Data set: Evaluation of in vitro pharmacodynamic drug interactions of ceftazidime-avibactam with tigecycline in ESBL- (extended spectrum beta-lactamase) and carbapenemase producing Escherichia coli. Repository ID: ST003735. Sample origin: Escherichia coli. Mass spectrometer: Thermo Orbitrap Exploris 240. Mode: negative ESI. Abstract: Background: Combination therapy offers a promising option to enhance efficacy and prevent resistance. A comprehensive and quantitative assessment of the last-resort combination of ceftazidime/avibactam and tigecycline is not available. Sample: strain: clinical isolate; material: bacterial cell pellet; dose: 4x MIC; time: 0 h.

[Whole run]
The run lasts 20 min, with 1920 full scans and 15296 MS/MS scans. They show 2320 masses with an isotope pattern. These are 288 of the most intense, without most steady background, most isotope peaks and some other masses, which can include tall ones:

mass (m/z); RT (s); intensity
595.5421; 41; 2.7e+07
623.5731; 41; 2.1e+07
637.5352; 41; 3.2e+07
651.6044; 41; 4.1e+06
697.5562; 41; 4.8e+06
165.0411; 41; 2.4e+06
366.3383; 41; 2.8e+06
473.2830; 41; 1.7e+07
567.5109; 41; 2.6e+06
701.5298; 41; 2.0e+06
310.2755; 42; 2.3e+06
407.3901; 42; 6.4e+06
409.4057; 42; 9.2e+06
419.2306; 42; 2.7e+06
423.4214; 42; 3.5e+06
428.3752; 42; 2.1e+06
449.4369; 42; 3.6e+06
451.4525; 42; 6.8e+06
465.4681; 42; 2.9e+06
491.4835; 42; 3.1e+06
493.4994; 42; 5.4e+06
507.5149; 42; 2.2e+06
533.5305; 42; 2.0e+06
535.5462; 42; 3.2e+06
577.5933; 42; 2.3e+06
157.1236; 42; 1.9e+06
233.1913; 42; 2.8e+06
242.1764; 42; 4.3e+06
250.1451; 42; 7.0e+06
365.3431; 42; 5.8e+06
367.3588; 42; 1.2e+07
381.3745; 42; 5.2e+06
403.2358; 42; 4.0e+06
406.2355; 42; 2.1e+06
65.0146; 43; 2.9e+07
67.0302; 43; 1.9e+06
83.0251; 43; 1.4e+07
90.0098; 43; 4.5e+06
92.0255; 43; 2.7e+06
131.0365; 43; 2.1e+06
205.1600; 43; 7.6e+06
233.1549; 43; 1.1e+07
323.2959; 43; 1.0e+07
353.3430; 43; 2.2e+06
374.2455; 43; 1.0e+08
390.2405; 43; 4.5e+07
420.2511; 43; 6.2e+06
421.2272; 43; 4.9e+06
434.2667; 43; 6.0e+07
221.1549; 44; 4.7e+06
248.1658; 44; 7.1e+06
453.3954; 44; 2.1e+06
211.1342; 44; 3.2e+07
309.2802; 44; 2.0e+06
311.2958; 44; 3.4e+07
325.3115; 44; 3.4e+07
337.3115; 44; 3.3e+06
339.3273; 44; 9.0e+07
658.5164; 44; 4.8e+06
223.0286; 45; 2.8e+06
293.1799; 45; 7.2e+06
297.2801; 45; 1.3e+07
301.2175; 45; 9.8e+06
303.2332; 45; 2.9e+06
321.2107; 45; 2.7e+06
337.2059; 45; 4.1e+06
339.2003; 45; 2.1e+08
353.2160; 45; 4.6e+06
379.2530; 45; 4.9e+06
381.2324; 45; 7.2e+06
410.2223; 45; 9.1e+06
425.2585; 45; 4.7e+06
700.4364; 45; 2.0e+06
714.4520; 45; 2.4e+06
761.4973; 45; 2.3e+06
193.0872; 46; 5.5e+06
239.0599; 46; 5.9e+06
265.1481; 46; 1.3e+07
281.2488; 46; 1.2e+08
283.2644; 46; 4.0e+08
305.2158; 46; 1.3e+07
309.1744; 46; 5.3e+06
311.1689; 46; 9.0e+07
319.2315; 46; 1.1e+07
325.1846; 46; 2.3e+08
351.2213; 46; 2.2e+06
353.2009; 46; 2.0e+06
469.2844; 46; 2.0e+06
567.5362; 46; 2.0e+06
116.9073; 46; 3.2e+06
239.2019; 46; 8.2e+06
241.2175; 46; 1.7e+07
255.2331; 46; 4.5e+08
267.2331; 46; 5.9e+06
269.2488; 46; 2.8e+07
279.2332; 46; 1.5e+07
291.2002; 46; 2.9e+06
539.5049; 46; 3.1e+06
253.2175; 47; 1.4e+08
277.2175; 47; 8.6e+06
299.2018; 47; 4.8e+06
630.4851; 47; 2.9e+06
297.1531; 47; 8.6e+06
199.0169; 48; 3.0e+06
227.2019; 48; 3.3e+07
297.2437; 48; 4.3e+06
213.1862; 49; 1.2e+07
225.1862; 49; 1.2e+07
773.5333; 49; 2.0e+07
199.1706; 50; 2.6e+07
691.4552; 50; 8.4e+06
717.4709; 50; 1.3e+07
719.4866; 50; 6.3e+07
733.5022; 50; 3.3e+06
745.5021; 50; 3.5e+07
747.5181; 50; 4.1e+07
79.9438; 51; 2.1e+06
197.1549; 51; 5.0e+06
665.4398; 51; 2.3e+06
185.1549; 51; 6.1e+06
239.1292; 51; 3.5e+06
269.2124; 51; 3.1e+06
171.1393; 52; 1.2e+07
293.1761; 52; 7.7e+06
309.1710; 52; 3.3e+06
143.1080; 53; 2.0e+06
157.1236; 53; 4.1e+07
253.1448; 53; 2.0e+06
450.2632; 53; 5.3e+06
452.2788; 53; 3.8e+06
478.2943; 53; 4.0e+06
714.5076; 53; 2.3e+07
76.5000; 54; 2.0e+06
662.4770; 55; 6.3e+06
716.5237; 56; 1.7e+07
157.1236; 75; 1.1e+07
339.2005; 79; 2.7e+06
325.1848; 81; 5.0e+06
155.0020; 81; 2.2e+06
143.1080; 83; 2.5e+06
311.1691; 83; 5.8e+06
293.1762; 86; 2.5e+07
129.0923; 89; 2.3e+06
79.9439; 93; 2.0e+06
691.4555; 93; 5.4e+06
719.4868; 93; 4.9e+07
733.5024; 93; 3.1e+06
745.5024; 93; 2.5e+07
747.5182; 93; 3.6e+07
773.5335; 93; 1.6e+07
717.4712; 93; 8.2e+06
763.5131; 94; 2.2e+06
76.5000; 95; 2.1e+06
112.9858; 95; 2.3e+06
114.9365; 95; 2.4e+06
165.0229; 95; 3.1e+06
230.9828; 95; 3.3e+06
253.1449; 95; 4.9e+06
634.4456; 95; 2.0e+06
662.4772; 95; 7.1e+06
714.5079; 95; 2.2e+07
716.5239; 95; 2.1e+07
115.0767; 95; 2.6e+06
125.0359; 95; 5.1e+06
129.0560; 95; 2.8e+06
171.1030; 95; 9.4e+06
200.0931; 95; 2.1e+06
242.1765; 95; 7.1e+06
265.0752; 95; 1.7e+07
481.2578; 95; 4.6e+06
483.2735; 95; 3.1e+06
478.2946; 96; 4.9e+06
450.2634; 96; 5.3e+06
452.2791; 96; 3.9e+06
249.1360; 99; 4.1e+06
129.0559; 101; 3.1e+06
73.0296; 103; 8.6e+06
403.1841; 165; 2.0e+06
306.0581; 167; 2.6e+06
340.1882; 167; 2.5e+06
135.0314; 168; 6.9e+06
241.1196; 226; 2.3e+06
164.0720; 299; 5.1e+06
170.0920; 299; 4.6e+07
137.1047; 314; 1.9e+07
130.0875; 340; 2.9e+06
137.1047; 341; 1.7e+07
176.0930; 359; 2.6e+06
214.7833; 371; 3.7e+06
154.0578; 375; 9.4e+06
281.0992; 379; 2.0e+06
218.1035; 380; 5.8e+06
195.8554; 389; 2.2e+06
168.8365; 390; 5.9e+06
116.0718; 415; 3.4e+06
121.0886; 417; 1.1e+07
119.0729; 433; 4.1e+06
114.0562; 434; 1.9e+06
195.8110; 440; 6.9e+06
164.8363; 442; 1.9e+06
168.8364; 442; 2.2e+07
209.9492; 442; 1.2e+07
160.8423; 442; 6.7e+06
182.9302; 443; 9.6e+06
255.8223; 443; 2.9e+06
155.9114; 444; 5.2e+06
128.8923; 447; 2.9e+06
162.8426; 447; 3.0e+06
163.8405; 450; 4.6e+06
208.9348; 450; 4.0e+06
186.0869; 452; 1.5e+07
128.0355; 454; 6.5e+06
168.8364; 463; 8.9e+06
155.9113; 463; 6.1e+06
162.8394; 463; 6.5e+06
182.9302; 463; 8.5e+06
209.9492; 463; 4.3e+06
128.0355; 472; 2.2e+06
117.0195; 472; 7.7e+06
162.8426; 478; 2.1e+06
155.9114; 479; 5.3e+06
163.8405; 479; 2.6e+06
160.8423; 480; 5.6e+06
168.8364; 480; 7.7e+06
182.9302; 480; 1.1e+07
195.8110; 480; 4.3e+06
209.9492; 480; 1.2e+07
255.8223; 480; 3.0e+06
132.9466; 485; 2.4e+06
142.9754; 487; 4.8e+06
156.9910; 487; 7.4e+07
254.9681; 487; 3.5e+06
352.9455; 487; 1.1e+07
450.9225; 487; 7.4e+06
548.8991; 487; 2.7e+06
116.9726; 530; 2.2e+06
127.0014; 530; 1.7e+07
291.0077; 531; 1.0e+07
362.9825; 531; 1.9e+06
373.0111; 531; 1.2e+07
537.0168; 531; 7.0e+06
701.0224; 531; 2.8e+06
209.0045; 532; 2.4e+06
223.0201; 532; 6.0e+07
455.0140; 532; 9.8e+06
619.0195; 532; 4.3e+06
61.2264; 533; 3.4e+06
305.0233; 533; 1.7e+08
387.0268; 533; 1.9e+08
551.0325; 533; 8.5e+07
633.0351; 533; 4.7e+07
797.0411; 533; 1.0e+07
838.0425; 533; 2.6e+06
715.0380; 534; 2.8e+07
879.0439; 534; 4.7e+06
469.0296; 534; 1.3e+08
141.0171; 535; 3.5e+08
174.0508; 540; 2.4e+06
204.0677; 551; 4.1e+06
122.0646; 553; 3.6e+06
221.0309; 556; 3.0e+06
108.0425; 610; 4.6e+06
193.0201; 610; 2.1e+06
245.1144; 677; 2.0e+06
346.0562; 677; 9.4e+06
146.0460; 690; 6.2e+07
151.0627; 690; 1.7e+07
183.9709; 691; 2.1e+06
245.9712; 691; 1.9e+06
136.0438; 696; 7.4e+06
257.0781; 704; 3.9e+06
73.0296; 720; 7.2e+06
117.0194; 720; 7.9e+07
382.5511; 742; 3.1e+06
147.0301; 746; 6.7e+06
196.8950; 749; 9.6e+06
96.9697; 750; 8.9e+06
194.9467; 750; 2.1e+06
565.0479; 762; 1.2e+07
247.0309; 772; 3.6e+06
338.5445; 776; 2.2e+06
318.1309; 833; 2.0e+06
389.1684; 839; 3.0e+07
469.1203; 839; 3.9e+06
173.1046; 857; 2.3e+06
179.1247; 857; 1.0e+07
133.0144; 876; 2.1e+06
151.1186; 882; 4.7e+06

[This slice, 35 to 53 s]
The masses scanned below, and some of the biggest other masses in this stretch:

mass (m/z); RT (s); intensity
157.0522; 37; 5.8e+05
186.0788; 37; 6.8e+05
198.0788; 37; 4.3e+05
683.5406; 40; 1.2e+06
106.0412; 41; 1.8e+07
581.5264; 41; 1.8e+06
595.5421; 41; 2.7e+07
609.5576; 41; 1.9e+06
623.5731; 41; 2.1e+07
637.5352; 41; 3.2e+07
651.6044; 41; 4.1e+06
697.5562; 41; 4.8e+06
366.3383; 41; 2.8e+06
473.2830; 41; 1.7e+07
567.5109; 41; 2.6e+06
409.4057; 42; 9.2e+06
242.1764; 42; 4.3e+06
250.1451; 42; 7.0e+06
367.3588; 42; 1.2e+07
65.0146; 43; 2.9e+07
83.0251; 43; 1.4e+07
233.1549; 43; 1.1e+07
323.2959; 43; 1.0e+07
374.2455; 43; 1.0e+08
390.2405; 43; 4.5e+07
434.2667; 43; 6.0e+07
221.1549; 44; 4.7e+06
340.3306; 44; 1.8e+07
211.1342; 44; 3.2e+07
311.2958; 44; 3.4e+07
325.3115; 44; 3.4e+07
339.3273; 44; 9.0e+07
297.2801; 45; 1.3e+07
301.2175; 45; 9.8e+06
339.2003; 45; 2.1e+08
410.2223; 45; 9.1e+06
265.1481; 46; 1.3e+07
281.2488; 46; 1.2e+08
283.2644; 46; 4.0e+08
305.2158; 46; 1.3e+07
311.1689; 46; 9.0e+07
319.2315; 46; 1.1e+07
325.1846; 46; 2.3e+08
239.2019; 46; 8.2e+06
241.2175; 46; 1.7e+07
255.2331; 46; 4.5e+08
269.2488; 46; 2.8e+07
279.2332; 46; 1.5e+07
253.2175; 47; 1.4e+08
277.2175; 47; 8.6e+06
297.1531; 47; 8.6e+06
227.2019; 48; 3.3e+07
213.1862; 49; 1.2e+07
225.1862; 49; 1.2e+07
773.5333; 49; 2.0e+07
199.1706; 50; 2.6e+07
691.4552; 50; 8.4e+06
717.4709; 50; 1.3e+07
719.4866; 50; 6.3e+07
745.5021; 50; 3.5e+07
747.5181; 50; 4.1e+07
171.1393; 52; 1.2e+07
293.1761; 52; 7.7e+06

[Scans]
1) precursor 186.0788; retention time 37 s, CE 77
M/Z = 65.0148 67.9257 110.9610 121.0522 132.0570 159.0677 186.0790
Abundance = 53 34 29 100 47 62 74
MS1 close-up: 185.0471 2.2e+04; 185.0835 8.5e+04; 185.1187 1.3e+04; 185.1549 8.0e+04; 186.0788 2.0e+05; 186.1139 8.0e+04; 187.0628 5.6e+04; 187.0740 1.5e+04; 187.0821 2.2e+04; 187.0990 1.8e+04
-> Composition C9H8N5-; not identified further.
Assigned peaks:
- 65.0148 = C3HN2- (C6H7N3 lost)
- 121.0522 = C5H5N4- (C4H3N lost)
- 132.0570 = C7H6N3- (C2H2N2 lost)
- 159.0677 = C8H7N4- (HCN lost)
- 186.0790 = C9H8N5- precursor

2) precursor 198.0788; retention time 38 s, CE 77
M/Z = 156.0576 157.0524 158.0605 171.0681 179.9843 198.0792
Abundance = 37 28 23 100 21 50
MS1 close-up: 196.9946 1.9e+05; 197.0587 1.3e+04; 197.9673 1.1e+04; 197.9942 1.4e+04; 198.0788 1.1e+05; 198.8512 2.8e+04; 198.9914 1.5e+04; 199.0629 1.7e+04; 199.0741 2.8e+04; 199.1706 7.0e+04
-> C10H8N5-; most likely C10H9N5 as [M-H]-. No structure assigned.
Assigned peaks:
- 156.0576 = C9H6N3- (CH2N2 lost)
- 157.0524 = C8H5N4- (C2H3N lost)
- 158.0605 = C8H6N4-•
- 171.0681 = C9H7N4- (HCN lost)
- 198.0792 = C10H8N5- precursor

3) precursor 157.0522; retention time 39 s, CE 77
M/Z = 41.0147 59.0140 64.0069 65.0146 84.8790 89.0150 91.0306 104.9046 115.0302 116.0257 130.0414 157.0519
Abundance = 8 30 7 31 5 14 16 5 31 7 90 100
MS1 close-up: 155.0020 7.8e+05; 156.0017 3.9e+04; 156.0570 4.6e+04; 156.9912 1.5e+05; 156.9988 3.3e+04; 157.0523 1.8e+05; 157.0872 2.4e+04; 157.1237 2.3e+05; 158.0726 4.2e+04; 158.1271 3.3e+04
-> C8H5N4-; most likely C8H6N4 as [M-H]-. No structure assigned.
Assigned peaks:
- 65.0146 = C3HN2- (C5H4N2 lost)
- 91.0306 = C5H3N2- (C3H2N2 lost)
- 130.0414 = C7H4N3- (HCN lost)
- 157.0519 = C8H5N4- precursor
Possible structures for C8H6N4 [M-H]- (probability):
- [3-(cyanoamino)phenyl]cyanamide, N#CNc1cccc(NC#N)c1 (0.26)
- 1H-benzimidazol-2-ylcyanamide, N#CNc1nc2ccccc2[nH]1 (0.11)
- 2-amino-3H-benzimidazole-5-carbonitrile, N#Cc1ccc2nc(N)[nH]c2c1 (0.04)
- [2-(cyanoamino)phenyl]cyanamide, N#CNc1ccccc1NC#N (0.04)
- not listed (0.55)

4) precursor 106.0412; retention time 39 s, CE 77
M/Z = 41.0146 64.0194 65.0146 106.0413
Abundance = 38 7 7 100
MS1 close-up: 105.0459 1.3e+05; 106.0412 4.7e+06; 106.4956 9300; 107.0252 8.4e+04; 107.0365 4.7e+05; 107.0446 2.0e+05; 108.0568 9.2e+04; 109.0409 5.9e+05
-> C5H4N3-; most likely C5H5N3 as [M-H]-. No structure assigned.
Assigned peaks:
- 64.0194 = C4H2N- (CH2N2 lost)
- 65.0146 = C3HN2- (C2H3N lost)
- 106.0413 = C5H4N3- precursor
Possible structures for C5H5N3 [M-H]- (probability):
- 5-ethynyl-1H-imidazol-2-amine, C#Cc1cnc(N)[nH]1 (0.11)
- CC(CC#N)=NC#N (in silico) (0.04)
- not listed (0.85)

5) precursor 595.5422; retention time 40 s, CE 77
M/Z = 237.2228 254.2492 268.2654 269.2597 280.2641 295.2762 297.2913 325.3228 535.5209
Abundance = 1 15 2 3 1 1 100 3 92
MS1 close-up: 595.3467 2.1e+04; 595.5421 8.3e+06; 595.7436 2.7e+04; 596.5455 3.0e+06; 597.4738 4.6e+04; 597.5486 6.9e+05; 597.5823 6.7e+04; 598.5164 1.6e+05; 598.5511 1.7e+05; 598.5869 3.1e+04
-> Composition C36H71N2O4-; not identified further. Likely class: Fatty Acyls.
Assigned peaks:
- 254.2492 = C16H32NO-
- 297.2913 = C18H37N2O-
- 535.5209 = C34H67N2O2- (C2H4O2 lost)

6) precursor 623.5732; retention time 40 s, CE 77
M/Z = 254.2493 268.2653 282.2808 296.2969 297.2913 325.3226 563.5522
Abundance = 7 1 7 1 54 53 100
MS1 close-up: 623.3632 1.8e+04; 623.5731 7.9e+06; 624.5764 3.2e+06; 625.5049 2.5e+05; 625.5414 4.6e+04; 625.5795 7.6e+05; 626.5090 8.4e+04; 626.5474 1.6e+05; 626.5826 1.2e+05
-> Composition C38H75N2O4-; not identified further.
Assigned peaks:
- 254.2493 = C16H32NO-
- 282.2808 = C18H36NO-
- 297.2913 = C18H37N2O-
- 325.3226 = C20H41N2O-
- 563.5522 = C36H71N2O2- (C2H4O2 lost)

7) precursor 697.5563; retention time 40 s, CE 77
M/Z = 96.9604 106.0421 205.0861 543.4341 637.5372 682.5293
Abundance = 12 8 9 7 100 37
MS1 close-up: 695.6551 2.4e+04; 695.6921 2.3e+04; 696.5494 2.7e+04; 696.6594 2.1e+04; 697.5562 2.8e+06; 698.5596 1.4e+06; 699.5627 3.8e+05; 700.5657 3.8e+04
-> Likely inorganic or metal-containing ion.

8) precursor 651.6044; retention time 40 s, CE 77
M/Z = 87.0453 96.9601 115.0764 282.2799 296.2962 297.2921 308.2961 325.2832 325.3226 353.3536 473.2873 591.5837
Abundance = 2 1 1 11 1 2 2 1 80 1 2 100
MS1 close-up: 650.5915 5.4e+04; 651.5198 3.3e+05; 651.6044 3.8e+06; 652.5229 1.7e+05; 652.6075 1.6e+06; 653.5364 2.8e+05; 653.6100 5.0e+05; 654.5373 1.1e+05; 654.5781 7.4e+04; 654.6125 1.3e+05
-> Composition C40H79N2O4-; not identified further. Likely class: Fatty Acyls.
Assigned peaks:
- 282.2799 = C18H36NO-
- 325.3226 = C20H41N2O-
- 591.5837 = C38H75N2O2- (C2H4O2 lost)

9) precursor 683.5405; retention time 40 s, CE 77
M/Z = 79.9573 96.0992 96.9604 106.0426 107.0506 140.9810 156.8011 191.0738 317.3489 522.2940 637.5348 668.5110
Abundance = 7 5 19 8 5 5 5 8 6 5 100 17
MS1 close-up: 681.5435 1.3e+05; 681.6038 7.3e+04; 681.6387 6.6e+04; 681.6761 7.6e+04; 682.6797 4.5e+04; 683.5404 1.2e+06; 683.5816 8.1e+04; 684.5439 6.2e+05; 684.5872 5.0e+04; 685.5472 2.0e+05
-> Likely inorganic or metal-containing ion.

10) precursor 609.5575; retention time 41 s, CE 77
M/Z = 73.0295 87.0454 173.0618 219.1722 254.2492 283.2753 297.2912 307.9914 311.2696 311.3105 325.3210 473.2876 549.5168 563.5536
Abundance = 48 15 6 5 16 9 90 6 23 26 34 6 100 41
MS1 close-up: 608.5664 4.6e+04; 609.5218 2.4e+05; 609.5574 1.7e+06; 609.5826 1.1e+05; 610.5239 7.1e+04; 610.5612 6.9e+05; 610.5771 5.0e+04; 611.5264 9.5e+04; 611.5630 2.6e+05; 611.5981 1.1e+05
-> Composition C37H73N2O4-; not identified further. This scan alone may not settle the call.
Assigned peaks:
- 73.0295 = C3H5O2-
- 87.0454 = C4H7O2-
- 173.0618 = C11H9O2-
- 219.1722 = C10H23N2O3-
- 254.2492 = C16H32NO-
- 283.2753 = C17H35N2O-
- 297.2912 = C18H37N2O-
- 563.5536 = C36H71N2O2- (CH2O2 lost)

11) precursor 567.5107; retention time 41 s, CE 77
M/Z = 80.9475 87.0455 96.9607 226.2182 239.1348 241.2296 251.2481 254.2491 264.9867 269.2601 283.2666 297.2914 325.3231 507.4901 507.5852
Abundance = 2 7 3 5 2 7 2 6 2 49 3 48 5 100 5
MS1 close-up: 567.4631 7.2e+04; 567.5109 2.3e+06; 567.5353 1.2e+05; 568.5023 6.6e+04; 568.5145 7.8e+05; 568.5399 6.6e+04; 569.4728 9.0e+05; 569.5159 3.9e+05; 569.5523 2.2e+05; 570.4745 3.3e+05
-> Composition C34H67N2O4-; not identified further. Likely class: Fatty Acyls.
Assigned peaks:
- 87.0455 = C4H7O2-
- 226.2182 = C14H28NO-
- 241.2296 = C14H29N2O-
- 254.2491 = C16H32NO-
- 269.2601 = C16H33N2O-
- 297.2914 = C18H37N2O-
- 325.3231 = C20H41N2O-
- 507.4901 = C32H63N2O2- (C2H4O2 lost)

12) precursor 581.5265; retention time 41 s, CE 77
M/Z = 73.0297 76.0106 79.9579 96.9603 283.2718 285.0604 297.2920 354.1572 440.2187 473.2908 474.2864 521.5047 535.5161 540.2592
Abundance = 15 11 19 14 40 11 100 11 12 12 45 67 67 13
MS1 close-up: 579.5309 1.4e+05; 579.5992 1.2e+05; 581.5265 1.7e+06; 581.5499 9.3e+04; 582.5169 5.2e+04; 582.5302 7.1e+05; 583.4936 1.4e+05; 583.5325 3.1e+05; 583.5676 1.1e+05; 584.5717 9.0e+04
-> Ion formula probably C35H69N2O4-. This scan alone may not settle the call.

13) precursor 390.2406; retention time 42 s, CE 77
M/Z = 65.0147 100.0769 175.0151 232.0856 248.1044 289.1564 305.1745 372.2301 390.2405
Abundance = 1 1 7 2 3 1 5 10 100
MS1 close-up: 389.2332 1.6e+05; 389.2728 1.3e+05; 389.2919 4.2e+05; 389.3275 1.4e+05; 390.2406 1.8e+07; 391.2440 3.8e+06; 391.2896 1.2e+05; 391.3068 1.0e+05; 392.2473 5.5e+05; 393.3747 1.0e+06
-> C21H32N3O4-; most likely C21H33N3O4 as [M-H]-. No structure assigned.
Assigned peaks:
- 65.0147 = C3HN2-
- 100.0769 = C5H10NO-
- 232.0856 = C12H12N2O3-•
- 248.1044 = C12H14N3O3- (C9H18O lost)
- 289.1564 = C16H21N2O3- (C5H11NO lost)
- 305.1745 = C16H23N3O3-•
- 372.2301 = C21H30N3O3- (H2O lost)
- 390.2405 = C21H32N3O4- precursor
Possible structures for C21H33N3O4 [M-H]- (probability):
- CC(C)(C)C(=O)Nc1cc(NC(=O)C(C)(C)C)c(O)c(NC(=O)C(C)(C)C)c1 (in silico) (0.14)
- CC(C)(C)NC(=O)c1cc(NC(=O)C(C)(C)C)c(O)c(NC(=O)C(C)(C)C)c1 (0.06)
- CC(C)(C)NC(=O)c1cc(NC(=O)C(C)(C)C)cc(NC(=O)C(C)(C)C)c1O (0.03)
- not listed (0.77)

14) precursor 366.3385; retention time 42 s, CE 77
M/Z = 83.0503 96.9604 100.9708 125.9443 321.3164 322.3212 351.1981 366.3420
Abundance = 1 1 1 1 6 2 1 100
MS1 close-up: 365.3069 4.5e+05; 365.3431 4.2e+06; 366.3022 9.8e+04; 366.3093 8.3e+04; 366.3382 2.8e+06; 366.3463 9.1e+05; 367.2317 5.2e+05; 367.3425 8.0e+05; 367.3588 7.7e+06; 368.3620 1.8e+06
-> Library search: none. Formula: undetermined. Losses from the precursor: CH3NO to 321.3164.

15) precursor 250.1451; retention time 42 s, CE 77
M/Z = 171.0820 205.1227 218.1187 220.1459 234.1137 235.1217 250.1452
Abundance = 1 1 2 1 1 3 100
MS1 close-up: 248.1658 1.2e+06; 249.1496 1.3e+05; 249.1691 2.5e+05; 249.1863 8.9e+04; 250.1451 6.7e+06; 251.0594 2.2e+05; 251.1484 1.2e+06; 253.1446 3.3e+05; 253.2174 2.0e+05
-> Composition C14H20NO3-; not identified further.
Assigned peaks:
- 171.0820 = C12H11O-
- 205.1227 = C13H17O2- (CH3NO lost)
- 218.1187 = C13H16NO2- (CH4O lost)
- 234.1137 = C13H16NO3- (CH4 lost)
- 235.1217 = C13H17NO3-•
- 250.1452 = C14H20NO3- precursor

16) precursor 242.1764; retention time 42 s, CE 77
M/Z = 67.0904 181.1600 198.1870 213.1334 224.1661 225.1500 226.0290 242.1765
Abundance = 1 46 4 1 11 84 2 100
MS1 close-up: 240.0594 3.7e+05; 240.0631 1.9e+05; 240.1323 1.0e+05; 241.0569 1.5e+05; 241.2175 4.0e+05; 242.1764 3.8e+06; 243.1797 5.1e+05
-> C13H24NO3-; most likely C13H25NO3 as [M-H]-. No structure assigned. Likely class: Fatty Acyls.
Assigned peaks:
- 181.1600 = C12H21O- (CH3NO2 lost)
- 198.1870 = C12H24NO- (CO2 lost)
- 224.1661 = C13H22NO2- (H2O lost)
- 225.1500 = C13H21O3- (NH3 lost)
- 242.1765 = C13H24NO3- precursor
Possible structures for C13H25NO3 [M-H]- (probability):
- 13-amino-13-oxotridecanoic acid, NC(=O)CCCCCCCCCCCC(=O)O (in silico) (0.17)
- not listed (0.83)

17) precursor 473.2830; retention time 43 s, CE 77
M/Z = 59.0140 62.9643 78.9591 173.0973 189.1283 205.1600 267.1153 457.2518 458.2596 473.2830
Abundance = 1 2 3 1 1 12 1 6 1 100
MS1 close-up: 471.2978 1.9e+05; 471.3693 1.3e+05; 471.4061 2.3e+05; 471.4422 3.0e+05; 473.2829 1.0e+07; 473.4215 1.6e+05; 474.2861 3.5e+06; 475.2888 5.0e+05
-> C28H42O4P-; most likely C28H43O4P as [M-H]-. No structure assigned.
Assigned peaks:
- 78.9591 = O3P-
- 173.0973 = C12H13O-
- 189.1283 = C13H17O-
- 205.1600 = C14H21O-
- 267.1153 = C14H20O3P-
- 457.2518 = C27H38O4P- (CH4 lost)
- 473.2830 = C28H42O4P- precursor
Possible structures for C28H43O4P [M-H]- (probability):
- bis(2,4-ditert-butylphenyl) hydrogen phosphate, CC(C)(C)c1ccc(OP(=O)(O)Oc2ccc(C(C)(C)C)cc2C(C)(C)C)c(C(C)(C)C)c1 (0.46)
- bis(3,5-ditert-butyl-4-hydroxyphenyl)phosphinic acid, CC(C)(C)c1cc(P(=O)(O)c2cc(C(C)(C)C)c(O)c(C(C)(C)C)c2)cc(C(C)(C)C)c1O (0.09)
- CC(C)(C)CC(C)(C)c1ccc(OP(=O)(O)Oc2ccc(C(C)(C)CC(C)(C)C)cc2)cc1 (0.06)
- bis(3,5-ditert-butylphenyl) hydrogen phosphate, CC(C)(C)c1cc(OP(=O)(O)Oc2cc(C(C)(C)C)cc(C(C)(C)C)c2)cc(C(C)(C)C)c1 (0.03)
- not listed (0.36)

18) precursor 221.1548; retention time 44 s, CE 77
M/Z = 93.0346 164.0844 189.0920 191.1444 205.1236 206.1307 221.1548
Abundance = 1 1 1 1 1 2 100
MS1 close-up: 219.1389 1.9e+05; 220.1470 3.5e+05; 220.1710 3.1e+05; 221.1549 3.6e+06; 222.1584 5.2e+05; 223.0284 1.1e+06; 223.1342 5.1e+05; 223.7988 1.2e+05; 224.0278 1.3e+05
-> Composition C14H21O2-; not identified further. Likely class: Benzene and substituted derivatives. Possibly formed in the source.
Assigned peaks:
- 93.0346 = C6H5O- (C8H16O lost)
- 164.0844 = C10H12O2-•
- 191.1444 = C13H19O- (CH2O lost)
- 205.1236 = C13H17O2- (CH4 lost)
- 206.1307 = C13H18O2-•
- 221.1548 = C14H21O2- precursor

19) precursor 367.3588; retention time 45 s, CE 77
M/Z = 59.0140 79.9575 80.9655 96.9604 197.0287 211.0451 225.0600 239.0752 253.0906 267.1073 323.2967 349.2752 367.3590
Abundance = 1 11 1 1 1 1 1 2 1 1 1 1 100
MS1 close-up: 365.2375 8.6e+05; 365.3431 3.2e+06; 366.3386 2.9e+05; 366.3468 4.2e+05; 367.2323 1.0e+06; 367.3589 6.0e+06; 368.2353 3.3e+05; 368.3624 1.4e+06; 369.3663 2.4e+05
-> Ion formula probably C24H47O2-.

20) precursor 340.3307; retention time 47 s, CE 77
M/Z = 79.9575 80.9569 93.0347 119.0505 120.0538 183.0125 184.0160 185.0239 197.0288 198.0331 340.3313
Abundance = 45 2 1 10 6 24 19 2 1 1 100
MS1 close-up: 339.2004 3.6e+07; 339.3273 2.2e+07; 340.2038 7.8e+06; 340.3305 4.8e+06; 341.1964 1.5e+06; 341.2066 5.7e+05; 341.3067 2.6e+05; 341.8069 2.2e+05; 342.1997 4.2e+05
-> Composition C22H43O2-; not identified further. What was isolated is the M+1 isotope of that ion. The spectrum may be mixed.

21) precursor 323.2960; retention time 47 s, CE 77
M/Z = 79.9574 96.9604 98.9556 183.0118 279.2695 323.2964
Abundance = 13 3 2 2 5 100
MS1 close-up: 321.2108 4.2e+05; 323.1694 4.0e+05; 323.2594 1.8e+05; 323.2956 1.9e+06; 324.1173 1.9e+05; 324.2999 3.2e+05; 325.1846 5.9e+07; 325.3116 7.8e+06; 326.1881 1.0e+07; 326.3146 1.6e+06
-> Ion formula probably C21H39O2-.

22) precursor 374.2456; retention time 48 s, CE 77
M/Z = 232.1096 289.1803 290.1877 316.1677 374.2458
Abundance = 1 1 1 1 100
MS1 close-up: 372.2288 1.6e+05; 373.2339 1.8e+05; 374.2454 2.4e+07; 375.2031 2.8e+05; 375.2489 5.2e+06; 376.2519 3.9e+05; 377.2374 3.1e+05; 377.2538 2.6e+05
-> Tentatively CC(C)(C)C(=O)Nc1cc(NC(=O)C(C)(C)C)cc(NC(=O)C(C)(C)C)c1 (C21H33N3O3, [M-H]-). Likely class: Benzene and substituted derivatives.
Assigned peaks:
- 232.1096 = C12H14N3O2- (C9H18O lost)
- 290.1877 = C16H24N3O2- (C5H8O lost)
- 316.1677 = C17H22N3O3- (C4H10 lost)
- 374.2458 = C21H32N3O3- precursor
Possible structures for C21H33N3O3 [M-H]- (probability):
- CC(C)(C)C(=O)Nc1cc(NC(=O)C(C)(C)C)cc(NC(=O)C(C)(C)C)c1 (0.55)
- not listed (0.45)

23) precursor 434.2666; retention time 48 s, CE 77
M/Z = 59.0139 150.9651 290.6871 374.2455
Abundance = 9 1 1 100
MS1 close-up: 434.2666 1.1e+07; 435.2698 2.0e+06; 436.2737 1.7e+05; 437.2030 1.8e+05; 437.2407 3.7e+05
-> Comes out with scan 22, and the two masses fit one molecule, C21H33N3O3, as [M-H]- there and [M+CH3COO]- here. That would make the ion C23H36N3O5-.
Assigned peaks:
- 59.0139 = C2H3O2-
- 374.2455 = C21H32N3O3- (C2H4O2 lost)

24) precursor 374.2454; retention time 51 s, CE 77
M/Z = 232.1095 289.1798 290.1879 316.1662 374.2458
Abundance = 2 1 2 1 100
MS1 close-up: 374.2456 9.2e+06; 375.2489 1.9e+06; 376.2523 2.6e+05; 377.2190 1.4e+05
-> Tentatively CC(C)(C)C(=O)Nc1cc(NC(=O)C(C)(C)C)cc(NC(=O)C(C)(C)C)c1 (C21H33N3O3, [M-H]-). Likely class: Benzene and substituted derivatives.
Assigned peaks:
- 232.1095 = C12H14N3O2- (C9H18O lost)
- 289.1798 = C16H23N3O2-•
- 290.1879 = C16H24N3O2- (C5H8O lost)
- 316.1662 = C17H22N3O3- (C4H10 lost)
- 374.2458 = C21H32N3O3- precursor
Possible structures for C21H33N3O3 [M-H]- (probability):
- CC(C)(C)C(=O)Nc1cc(NC(=O)C(C)(C)C)cc(NC(=O)C(C)(C)C)c1 (0.55)
- not listed (0.45)

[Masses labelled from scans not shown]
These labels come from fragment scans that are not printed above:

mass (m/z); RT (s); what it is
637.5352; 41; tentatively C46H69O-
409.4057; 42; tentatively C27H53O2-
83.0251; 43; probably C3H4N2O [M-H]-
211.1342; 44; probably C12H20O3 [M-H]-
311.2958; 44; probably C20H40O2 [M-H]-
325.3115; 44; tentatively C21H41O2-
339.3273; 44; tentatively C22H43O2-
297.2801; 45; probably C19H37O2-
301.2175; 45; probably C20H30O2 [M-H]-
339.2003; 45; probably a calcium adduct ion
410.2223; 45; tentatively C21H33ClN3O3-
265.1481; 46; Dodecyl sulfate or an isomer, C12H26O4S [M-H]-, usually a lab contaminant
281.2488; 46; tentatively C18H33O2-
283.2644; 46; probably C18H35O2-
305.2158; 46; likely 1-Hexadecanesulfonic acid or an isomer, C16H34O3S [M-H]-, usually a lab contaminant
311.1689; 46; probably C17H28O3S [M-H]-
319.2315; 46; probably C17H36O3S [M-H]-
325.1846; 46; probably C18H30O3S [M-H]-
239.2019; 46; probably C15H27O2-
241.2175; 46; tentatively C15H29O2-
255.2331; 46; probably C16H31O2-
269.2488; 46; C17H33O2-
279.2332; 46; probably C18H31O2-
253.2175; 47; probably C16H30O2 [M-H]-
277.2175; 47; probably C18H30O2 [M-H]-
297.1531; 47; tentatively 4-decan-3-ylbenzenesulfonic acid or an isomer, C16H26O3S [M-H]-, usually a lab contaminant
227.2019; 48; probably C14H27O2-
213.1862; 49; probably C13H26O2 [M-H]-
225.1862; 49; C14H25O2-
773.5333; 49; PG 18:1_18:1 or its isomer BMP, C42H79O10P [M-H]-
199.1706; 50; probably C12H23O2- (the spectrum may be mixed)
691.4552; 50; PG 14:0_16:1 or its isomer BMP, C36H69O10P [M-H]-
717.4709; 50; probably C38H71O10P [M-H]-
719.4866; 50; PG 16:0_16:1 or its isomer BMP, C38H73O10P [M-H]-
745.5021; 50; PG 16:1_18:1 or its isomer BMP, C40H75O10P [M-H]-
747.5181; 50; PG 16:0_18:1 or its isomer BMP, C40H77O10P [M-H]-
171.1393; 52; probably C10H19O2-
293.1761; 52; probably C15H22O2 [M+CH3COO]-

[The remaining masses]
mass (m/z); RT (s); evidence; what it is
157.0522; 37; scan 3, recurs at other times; probably C8H6N4 [M-H]- (perhaps background, or a peak's tail)
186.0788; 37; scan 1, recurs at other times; C9H8N5- (perhaps background, or a peak's tail)
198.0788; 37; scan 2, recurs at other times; probably C10H9N5 [M-H]- (perhaps background, or a peak's tail)
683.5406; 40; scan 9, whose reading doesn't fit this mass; not assigned
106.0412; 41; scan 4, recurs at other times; probably C5H5N3 [M-H]- (perhaps background, or a peak's tail)
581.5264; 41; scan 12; tentatively C35H69N2O4-
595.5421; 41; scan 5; C36H71N2O4-
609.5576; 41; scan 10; probably C37H73N2O4-
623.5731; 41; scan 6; C38H75N2O4-
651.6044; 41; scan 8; C40H79N2O4-
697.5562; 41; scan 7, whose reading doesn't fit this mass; not assigned
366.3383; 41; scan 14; not assigned
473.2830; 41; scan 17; probably C28H43O4P [M-H]-
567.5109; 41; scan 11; C34H67N2O4-
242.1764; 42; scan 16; probably C13H25NO3 [M-H]-
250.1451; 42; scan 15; C14H20NO3-
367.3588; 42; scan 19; tentatively C24H47O2-
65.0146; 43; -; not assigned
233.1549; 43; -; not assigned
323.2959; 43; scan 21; tentatively C21H39O2-
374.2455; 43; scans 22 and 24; tentatively CC(C)(C)C(=O)Nc1cc(NC(=O)C(C)(C)C)cc(NC(=O)C(C)(C)C)c1, C21H33N3O3 [M-H]-, usually a lab contaminant
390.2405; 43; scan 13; probably C21H33N3O4 [M-H]-
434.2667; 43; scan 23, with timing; probably [M+CH3COO]- of the molecule that gives 374.2455 (C21H33N3O3), usually a lab contaminant
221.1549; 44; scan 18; C14H21O2-
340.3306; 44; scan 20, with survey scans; probably an isotope peak of 339.3273

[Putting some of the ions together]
- At 43 s, 2 masses probably come from one molecule, tentatively CC(C)(C)C(=O)Nc1cc(NC(=O)C(C)(C)C)cc(NC(=O)C(C)(C)C)c1 (C21H33N3O3), usually a lab contaminant: 374.2455 [M-H]- and 434.2667 [M+CH3COO]-.